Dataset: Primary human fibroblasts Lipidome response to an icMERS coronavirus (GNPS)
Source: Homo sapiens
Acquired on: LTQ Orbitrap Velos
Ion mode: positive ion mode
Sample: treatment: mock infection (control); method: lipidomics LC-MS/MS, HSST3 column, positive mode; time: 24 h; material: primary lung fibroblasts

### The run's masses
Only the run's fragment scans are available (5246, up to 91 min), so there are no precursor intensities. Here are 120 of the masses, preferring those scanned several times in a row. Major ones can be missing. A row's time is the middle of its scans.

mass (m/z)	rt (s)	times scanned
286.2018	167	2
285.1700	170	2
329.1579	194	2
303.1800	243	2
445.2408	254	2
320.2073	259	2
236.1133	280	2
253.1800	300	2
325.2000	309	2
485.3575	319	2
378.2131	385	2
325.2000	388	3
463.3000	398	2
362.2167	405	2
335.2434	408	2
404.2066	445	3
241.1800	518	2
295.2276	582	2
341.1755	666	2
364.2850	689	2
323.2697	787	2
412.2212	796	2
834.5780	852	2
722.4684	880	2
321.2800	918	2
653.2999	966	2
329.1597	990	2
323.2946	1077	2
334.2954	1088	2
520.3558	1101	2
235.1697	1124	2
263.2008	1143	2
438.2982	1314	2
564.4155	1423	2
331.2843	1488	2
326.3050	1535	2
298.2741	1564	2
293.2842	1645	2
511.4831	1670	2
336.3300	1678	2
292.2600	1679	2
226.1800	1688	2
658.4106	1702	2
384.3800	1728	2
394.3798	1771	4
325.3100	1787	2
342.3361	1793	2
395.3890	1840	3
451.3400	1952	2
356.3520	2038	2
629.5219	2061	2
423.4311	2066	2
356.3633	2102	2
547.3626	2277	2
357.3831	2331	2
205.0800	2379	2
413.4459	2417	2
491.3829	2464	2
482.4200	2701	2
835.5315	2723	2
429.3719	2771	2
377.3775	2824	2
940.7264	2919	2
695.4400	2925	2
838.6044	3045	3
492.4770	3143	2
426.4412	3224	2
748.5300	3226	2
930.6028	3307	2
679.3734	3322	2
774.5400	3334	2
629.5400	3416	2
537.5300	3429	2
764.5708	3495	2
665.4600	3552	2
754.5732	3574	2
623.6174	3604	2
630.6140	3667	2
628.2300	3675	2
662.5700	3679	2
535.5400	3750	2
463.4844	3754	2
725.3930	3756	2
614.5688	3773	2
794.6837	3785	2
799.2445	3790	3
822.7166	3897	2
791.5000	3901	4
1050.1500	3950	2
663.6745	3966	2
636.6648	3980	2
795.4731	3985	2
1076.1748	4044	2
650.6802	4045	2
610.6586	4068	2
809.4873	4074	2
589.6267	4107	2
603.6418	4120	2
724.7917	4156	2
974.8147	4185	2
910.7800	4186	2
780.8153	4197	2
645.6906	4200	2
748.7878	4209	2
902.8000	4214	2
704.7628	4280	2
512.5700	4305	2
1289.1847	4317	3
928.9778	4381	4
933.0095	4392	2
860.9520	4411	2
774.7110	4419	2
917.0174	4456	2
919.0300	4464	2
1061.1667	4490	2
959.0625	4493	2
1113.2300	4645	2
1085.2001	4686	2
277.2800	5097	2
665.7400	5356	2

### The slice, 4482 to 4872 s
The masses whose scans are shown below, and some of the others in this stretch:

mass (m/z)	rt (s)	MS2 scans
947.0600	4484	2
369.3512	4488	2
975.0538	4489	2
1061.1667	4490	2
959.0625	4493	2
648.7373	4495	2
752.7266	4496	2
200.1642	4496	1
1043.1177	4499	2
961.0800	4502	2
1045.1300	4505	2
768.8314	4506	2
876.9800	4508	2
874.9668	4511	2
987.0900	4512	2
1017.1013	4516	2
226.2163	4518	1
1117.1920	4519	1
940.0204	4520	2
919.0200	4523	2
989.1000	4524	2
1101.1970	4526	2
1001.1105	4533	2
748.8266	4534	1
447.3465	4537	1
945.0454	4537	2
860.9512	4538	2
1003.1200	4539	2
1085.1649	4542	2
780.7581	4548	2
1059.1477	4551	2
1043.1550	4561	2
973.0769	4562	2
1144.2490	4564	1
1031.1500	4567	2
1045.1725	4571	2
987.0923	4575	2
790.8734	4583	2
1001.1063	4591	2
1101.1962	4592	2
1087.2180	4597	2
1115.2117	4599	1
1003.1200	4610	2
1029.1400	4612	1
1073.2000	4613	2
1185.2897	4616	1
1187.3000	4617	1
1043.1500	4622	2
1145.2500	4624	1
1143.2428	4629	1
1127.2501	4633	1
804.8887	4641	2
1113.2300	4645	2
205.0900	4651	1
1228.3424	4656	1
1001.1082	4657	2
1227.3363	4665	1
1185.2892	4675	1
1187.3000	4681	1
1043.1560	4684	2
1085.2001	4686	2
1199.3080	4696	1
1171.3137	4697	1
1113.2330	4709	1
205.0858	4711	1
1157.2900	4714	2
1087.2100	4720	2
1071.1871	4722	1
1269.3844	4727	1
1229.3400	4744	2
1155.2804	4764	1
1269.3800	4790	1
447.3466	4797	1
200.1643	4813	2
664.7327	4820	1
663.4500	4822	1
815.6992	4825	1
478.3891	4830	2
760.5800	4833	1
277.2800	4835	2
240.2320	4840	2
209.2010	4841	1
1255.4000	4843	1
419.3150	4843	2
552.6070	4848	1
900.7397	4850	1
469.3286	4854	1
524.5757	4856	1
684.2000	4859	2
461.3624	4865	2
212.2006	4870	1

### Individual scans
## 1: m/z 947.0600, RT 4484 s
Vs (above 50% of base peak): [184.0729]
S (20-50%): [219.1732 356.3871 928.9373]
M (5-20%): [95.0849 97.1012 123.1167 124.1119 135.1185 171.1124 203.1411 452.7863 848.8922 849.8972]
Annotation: By mass alone: 124.1119 C8H14N+, 123.1167 C9H15+, 97.1012 C7H13+. Formula: undetermined. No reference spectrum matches.

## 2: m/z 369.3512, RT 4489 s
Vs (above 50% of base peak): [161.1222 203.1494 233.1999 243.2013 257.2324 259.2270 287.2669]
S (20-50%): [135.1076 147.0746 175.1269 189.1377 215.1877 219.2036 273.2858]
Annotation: Composition C27H45+; not identified further. A better scan would help confirm this. Much of the strong signal is not assigned to this ion.

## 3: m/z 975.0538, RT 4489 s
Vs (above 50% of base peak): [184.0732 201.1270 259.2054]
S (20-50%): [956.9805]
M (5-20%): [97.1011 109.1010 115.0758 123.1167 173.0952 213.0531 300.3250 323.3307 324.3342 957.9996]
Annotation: By mass alone: 123.1167 C9H15+, 109.1010 C8H13+, 97.1011 C7H13+. Formula: undetermined. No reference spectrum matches.

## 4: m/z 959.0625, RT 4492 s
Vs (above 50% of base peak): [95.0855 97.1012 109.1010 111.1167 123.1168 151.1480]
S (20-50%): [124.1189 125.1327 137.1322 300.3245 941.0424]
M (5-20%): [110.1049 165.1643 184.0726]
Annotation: By mass alone: 165.1643 C12H21+, 151.1480 C11H19+, 137.1322 C10H17+, 125.1327 C9H17+, 123.1168 C9H15+, 111.1167 C8H15+, 109.1010 C8H13+, 97.1012 C7H13+, 95.0855 C7H11+. Formula: undetermined. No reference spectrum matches.

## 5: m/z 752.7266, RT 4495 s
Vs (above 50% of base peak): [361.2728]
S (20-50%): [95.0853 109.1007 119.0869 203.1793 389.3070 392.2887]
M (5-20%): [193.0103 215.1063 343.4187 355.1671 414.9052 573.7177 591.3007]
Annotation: Tentative composition C51H94NO2+.

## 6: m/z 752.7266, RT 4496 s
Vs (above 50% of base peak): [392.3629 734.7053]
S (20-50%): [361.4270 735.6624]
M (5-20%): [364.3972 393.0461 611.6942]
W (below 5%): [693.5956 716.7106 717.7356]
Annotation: A weak lead: CE 24:1, C51H90O2, [M+NH4]+.

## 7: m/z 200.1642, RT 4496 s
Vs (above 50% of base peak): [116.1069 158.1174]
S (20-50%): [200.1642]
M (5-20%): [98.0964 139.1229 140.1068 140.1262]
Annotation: Likely formula C11H21NO2 ([M+H]+, ion C11H22NO2+). Estimated probability 0.74.
Fragment ions:
m/z 200.1642 C11H22NO2+ precursor
m/z 158.1174 C8H16NO2+ loss of C3H6
m/z 140.1068 C8H14NO+ loss of C3H8O
m/z 116.1069 C6H14NO+ loss of C5H8O
m/z 98.0964 C6H12N+

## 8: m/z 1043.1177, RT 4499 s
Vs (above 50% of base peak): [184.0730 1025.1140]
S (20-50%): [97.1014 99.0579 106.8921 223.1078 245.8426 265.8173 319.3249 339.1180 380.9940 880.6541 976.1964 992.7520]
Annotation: Precursor loses H2O to 1025.1140. By mass alone: 97.1014 C7H13+. Formula: undetermined. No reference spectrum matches.

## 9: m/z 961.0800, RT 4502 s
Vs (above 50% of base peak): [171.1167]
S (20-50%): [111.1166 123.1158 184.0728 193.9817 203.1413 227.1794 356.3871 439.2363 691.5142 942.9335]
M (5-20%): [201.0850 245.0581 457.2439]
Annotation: By mass alone: 171.1167 C13H15+, 111.1166 C8H15+. Formula: undetermined. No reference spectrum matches.

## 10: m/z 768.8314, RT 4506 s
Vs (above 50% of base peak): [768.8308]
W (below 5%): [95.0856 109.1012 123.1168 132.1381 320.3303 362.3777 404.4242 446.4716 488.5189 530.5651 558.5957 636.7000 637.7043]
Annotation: By mass alone: 132.1381 C7H18NO+, 123.1168 C9H15+, 109.1012 C8H13+, 95.0856 C7H11+. Formula: undetermined. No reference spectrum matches.

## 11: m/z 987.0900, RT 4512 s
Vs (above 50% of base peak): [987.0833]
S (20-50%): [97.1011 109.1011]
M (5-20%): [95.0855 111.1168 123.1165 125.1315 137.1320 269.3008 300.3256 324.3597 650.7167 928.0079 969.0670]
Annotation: By mass alone: 125.1315 C9H17+, 123.1165 C9H15+, 111.1168 C8H15+, 109.1011 C8H13+, 97.1011 C7H13+, 95.0855 C7H11+. Formula: undetermined. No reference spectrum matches.

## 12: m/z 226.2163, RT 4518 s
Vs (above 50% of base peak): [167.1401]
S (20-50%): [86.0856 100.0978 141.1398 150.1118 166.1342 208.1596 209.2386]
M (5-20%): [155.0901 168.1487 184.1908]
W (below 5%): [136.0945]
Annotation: Formula: undetermined. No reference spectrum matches.

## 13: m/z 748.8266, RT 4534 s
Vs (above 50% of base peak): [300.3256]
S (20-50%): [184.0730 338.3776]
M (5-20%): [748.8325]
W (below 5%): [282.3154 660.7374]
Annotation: Tentative formulas, best first: C51H106NO+ 0.75. If C51H106NO+: assigned product ions: 660.7374 C46H94N+, 338.3776 C23H48N+, 300.3256 C19H42NO+, 282.3154 C19H40N+. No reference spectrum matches.

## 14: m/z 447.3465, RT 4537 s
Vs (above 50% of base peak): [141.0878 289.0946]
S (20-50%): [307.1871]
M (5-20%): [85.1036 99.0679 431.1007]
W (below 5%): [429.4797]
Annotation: Tentative composition C28H47O4+. A better scan would help confirm this. Much of the strong signal is not assigned to this ion.

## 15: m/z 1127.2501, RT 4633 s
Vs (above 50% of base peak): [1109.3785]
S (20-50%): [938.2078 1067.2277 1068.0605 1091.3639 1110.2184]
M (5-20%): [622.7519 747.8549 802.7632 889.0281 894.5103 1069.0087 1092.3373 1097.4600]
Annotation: Precursor loses NH3 to 1110.2184, C2H4O2 to 1067.2277. Formula: undetermined. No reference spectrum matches.

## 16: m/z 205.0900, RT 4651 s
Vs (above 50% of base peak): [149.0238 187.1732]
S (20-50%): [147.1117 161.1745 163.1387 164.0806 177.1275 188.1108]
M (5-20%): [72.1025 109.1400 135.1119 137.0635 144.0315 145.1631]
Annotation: Formula: undetermined. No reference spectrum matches.

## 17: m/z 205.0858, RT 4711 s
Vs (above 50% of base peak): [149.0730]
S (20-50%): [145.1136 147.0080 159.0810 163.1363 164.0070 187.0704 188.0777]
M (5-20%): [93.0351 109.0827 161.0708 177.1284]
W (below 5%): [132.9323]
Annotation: Tentative composition C12H13O3+. This spectrum alone may not be enough to confirm it. Much of the strong signal is not assigned to this ion.

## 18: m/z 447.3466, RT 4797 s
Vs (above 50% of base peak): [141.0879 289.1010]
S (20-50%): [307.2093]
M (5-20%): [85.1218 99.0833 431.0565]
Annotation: Tentative composition C28H47O4+. Much of the strong signal is not assigned to this ion.

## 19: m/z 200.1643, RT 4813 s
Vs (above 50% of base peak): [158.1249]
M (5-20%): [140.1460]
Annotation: Tentative composition C11H22NO2+. Much of the strong signal is not assigned to this ion.

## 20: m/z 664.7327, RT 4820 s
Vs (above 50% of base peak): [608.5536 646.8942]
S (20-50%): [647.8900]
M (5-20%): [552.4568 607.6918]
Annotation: Likely inorganic or metal-containing ion. Estimated probability 0.80.

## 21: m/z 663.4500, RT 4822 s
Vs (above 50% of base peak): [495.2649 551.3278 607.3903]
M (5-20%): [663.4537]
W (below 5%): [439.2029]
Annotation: [M+H]+ of C42H63O4P; probably Tris(2,4-di-tert-butylphenyl)phosphate, CC(C)(C)c1ccc(OP(=O)(Oc2ccc(C(C)(C)C)cc2C(C)(C)C)Oc2ccc(C(C)(C)C)cc2C(C)(C)C)c(C(C)(C)C)c1 or a near isomer. Estimated probability 0.75. Likely class: Organic phosphoric acids and derivatives.
Fragment ions:
m/z 663.4537 C42H64O4P+ precursor
m/z 607.3903 C38H56O4P+ loss of C4H8
m/z 551.3278 C34H48O4P+
m/z 495.2649 C30H40O4P+
m/z 439.2029 C26H32O4P+
Possible structures for C42H63O4P [M+H]+ (probability):
Tris(2,4-di-tert-butylphenyl)phosphate, CC(C)(C)c1ccc(OP(=O)(Oc2ccc(C(C)(C)C)cc2C(C)(C)C)Oc2ccc(C(C)(C)C)cc2C(C)(C)C)c(C(C)(C)C)c1: 0.49
tris(3,5-ditert-butylphenyl) phosphate, CC(C)(C)c1cc(OP(=O)(Oc2cc(C(C)(C)C)cc(C(C)(C)C)c2)Oc2cc(C(C)(C)C)cc(C(C)(C)C)c2)cc(C(C)(C)C)c1: 0.04
other: 0.47

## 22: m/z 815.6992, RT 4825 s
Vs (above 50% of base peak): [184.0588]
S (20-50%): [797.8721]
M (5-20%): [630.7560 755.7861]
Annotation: Tentative composition C47H96N2O6P+. A better scan would help confirm this.

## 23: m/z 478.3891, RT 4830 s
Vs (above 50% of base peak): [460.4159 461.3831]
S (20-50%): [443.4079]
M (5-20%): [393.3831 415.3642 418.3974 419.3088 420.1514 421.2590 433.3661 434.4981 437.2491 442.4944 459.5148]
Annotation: Tentative composition C29H52NO4+. A better scan would help confirm this.

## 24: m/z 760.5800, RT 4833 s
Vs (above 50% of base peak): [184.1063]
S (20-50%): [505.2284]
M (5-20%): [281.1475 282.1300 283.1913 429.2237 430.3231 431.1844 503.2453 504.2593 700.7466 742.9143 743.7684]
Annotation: Tentative composition C42H83NO8P+. A better scan would help confirm this. Much of the strong signal is not assigned to this ion.

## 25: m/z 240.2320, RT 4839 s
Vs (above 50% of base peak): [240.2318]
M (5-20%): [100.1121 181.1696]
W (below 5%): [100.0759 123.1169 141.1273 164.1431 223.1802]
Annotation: Tentative composition C15H30NO+.

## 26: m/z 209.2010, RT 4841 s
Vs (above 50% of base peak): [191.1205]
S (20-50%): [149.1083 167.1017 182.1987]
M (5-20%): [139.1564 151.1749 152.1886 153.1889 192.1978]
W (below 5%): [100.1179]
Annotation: Composition C13H25N2+; not identified further. A better scan would help confirm this. Much of the strong signal is not assigned to this ion.

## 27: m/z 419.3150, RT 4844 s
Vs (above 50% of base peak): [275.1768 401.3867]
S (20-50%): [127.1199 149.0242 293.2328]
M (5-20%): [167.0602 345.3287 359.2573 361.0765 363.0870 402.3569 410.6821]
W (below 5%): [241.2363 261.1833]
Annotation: Tentative composition C26H43O4+. A better scan would help confirm this. Much of the strong signal is not assigned to this ion.

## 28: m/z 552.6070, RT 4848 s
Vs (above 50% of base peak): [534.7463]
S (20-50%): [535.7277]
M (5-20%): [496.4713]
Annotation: Likely inorganic or metal-containing ion. A better scan would help confirm this. Estimated probability 0.77.

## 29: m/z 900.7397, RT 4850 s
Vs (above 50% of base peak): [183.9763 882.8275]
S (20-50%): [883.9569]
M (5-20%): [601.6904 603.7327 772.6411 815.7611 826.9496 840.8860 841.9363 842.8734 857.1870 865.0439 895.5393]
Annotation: Tentative composition C52H103NO8P+. A better scan would help confirm this.

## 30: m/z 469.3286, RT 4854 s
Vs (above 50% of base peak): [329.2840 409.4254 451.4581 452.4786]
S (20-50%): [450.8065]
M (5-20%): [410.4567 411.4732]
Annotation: Tentative composition C30H45O4+.

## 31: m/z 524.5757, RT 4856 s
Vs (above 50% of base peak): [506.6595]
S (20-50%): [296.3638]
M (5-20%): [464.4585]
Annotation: Tentative composition C35H74NO+.

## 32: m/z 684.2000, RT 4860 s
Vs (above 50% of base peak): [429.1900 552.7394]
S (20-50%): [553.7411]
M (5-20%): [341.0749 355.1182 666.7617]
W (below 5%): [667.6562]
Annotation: Likely siloxane background ion. A better scan would help confirm this. Estimated probability 0.93.

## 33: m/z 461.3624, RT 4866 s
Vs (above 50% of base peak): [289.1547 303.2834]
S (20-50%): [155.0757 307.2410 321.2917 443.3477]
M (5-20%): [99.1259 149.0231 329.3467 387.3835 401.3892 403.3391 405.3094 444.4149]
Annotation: Tentative composition C29H49O4+. A better scan would help confirm this. Much of the strong signal is not assigned to this ion.

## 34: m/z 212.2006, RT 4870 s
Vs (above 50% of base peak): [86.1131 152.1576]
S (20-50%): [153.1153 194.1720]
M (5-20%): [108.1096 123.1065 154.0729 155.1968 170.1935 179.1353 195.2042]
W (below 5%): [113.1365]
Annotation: Tentative composition C13H26NO+. Much of the strong signal is not assigned to this ion.

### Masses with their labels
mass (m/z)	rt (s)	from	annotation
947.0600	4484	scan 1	not assigned
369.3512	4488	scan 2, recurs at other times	probably C27H45+ (the spectrum may be mixed) (perhaps background, or a peak's tail)
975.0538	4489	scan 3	not assigned
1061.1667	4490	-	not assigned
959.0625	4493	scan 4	not assigned
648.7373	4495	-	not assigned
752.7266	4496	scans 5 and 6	tentatively CE 24:1, C51H90O2 [M+NH4]+
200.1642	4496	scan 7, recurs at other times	probably C11H21NO2 [M+H]+ (perhaps background, or a peak's tail)
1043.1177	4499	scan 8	not assigned
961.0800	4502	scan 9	not assigned
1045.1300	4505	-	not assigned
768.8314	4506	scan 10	not assigned
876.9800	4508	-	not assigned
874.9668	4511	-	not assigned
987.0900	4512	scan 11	not assigned
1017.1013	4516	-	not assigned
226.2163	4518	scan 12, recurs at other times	not assigned (perhaps background, or a peak's tail)
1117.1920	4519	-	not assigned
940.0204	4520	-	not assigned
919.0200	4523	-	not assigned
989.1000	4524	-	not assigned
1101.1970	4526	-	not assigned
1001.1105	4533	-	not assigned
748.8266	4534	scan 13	not assigned
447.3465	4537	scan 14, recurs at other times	tentatively C28H47O4+ (the spectrum may be mixed) (perhaps background, or a peak's tail)
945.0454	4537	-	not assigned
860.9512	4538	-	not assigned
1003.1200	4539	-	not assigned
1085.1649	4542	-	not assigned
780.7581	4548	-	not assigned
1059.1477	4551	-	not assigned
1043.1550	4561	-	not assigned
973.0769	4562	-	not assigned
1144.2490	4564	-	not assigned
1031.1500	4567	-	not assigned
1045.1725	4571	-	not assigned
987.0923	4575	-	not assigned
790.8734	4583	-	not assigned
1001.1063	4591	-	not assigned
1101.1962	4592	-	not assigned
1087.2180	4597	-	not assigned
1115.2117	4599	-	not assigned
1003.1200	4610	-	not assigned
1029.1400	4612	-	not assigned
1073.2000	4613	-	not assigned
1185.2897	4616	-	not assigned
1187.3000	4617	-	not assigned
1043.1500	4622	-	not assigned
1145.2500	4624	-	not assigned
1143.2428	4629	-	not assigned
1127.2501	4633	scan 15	not assigned
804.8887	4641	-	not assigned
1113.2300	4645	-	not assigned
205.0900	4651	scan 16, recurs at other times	not assigned (perhaps background, or a peak's tail)
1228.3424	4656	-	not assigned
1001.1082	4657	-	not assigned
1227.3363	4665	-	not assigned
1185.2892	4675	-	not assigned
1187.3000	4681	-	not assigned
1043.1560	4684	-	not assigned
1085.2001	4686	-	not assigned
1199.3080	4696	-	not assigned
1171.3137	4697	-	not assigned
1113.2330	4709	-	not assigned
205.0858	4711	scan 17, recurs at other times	tentatively C12H13O3+ (the spectrum may be mixed) (perhaps background, or a peak's tail)
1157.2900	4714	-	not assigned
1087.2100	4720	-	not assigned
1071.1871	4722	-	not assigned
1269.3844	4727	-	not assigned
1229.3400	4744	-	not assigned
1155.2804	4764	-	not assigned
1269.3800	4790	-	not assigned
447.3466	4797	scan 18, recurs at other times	tentatively C28H47O4+ (the spectrum may be mixed) (perhaps background, or a peak's tail)
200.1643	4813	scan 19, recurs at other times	tentatively C11H22NO2+ (the spectrum may be mixed) (perhaps background, or a peak's tail)
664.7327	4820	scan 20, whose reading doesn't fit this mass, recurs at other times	not assigned (perhaps background, or a peak's tail)
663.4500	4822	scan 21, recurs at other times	likely Tris(2,4-di-tert-butylphenyl)phosphate or an isomer, C42H63O4P [M+H]+, usually a lab contaminant (perhaps background, or a peak's tail)
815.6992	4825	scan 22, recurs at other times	tentatively C47H96N2O6P+ (perhaps background, or a peak's tail)
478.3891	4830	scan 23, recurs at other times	tentatively C29H52NO4+ (perhaps background, or a peak's tail)
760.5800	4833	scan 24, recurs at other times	tentatively C42H83NO8P+ (the spectrum may be mixed) (perhaps background, or a peak's tail)
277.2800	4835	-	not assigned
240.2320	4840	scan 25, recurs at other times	tentatively C15H30NO+ (perhaps background, or a peak's tail)
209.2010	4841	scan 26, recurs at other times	probably C13H25N2+ (the spectrum may be mixed) (perhaps background, or a peak's tail)
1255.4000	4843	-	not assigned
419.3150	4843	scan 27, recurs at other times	tentatively C26H43O4+ (the spectrum may be mixed) (perhaps background, or a peak's tail)
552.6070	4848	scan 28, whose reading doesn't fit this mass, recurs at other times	not assigned (perhaps background, or a peak's tail)
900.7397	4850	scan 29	tentatively C52H103NO8P+
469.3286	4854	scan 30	tentatively C30H45O4+
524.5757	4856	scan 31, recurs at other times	tentatively C35H74NO+ (perhaps background, or a peak's tail)
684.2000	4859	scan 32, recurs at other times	probably a siloxane background ion (perhaps background, or a peak's tail)
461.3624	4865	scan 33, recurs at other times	tentatively C29H49O4+ (the spectrum may be mixed) (perhaps background, or a peak's tail)
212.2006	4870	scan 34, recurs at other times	tentatively C13H26NO+ (the spectrum may be mixed) (perhaps background, or a peak's tail)